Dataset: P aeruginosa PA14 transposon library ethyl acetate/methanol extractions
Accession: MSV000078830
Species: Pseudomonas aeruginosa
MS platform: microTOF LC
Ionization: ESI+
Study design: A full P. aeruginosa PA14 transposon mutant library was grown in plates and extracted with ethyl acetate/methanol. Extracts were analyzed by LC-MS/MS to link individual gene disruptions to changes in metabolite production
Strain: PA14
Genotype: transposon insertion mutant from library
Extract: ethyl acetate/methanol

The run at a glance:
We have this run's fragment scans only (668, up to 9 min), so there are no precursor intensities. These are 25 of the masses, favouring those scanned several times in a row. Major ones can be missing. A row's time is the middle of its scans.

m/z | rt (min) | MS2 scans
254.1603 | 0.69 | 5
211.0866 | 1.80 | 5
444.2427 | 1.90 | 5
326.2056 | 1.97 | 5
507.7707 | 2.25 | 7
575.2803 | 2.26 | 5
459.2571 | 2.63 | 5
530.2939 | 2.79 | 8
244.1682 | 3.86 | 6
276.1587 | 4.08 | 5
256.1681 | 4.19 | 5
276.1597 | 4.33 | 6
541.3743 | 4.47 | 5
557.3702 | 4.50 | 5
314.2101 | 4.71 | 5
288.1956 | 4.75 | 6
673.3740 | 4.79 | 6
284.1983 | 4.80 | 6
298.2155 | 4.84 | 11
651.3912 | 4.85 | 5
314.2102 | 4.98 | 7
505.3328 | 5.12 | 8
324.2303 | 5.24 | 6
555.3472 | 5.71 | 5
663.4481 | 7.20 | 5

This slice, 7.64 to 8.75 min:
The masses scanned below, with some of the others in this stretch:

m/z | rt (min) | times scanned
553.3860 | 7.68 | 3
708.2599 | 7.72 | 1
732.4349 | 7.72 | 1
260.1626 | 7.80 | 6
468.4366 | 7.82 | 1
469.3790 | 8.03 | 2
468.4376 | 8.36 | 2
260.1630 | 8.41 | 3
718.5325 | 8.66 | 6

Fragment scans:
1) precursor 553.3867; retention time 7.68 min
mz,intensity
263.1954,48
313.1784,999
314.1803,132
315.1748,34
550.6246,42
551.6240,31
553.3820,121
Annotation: Likely formula C30H58O5S ([M+Na]+, ion C30H58NaO5S+).
Peaks: 263.1954: C15H28NaO2+ | 313.1784: C15H30NaO3S+
Structure candidates for C30H58O5S [M+Na]+, most likely first: Didodecyl 3,3'-sulphinylbispropionate, CCCCCCCCCCCCOC(=O)CC[S+]([O-])CCC(=O)OCCCCCCCCCCCC: 37% | not listed: 63%

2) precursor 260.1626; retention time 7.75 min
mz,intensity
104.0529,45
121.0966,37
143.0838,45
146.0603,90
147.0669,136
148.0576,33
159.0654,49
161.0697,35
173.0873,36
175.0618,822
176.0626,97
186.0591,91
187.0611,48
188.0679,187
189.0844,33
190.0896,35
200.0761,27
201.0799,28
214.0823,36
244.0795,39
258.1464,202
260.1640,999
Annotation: Likely formula C16H21NO2 ([M+H]+, ion C16H22NO2+).
Peaks: 143.0838: C11H11+ loss of C5H11NO2 | 146.0603: C9H8NO+ loss of C7H14O | 260.1640: C16H22NO2+ (precursor)
Structure candidates for C16H21NO2 [M+H]+, most likely first: 2-heptyl-3-hydroxy-4(1H)-Quinolone, CCCCCCCc1nc2ccccc2c(O)c1O: 25% | not listed: 75%

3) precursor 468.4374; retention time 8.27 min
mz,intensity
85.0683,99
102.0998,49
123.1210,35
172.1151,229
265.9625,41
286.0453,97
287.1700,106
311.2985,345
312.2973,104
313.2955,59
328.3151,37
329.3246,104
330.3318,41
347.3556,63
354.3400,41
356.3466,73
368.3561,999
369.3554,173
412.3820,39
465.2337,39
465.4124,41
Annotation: [M+H]+ of C29H57NO3; a weak lead is CCCCCCCCCCCCCCCCCC(=O)OCCN1C(C)(C)CC(O)CC1(C)C or something close to it.
Peaks: 354.3400: C22H44NO2+ loss of C7H14O | 368.3561: C23H46NO2+ loss of C6H12O | 369.3554: C27H45+

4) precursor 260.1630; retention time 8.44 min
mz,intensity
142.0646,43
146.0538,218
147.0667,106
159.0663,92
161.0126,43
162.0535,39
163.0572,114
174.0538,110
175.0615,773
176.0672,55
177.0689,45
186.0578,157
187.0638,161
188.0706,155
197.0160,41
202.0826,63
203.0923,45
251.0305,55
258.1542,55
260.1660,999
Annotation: Likely formula C16H21NO2 ([M+H]+, ion C16H22NO2+). Class: Quinolines and derivatives.
Peaks: 142.0646: C10H8N+ loss of C6H14O2 | 162.0535: C9H8NO2+ loss of C7H14 | 174.0538: C10H8NO2+ loss of C6H14 | 188.0706: C11H10NO2+ loss of C5H12 | 260.1660: C16H22NO2+ (precursor)
Structure candidates for C16H21NO2 [M+H]+, most likely first: 2-heptyl-3-hydroxy-4(1H)-Quinolone, CCCCCCCc1nc2ccccc2c(O)c1O: 36% | not listed: 64%

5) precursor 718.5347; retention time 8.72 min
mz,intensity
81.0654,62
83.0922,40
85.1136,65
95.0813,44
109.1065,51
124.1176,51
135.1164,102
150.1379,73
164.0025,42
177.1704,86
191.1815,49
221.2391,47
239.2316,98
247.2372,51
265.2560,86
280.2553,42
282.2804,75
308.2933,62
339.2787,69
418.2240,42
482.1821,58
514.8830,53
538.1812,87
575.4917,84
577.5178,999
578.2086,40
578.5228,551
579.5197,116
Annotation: Probably PE 34:1, C39H76NO8P, as [M+H]+.
Peaks: 135.1164: C10H15+ | 191.1815: C14H23+ | 282.2804: C18H36NO+ | 308.2933: C20H38NO+ | 577.5178: C37H69O4+ loss of C2H8NO4P | 578.5228: C33H73NO4P+ loss of C6H4O4

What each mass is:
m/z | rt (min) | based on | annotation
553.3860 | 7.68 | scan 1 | probably C30H58O5S [M+Na]+
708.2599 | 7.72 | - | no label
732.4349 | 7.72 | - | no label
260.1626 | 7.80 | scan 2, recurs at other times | probably C16H21NO2 [M+H]+ (perhaps background, or a peak's tail)
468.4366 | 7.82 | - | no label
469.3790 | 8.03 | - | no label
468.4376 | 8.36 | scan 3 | tentatively CCCCCCCCCCCCCCCCCC(=O)OCCN1C(C)(C)CC(O)CC1(C)C or an isomer, C29H57NO3 [M+H]+, usually a lab contaminant
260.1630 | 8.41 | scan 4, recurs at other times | probably C16H21NO2 [M+H]+ (perhaps background, or a peak's tail)
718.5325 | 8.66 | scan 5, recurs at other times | likely PE 34:1, C39H76NO8P [M+H]+ (perhaps background, or a peak's tail)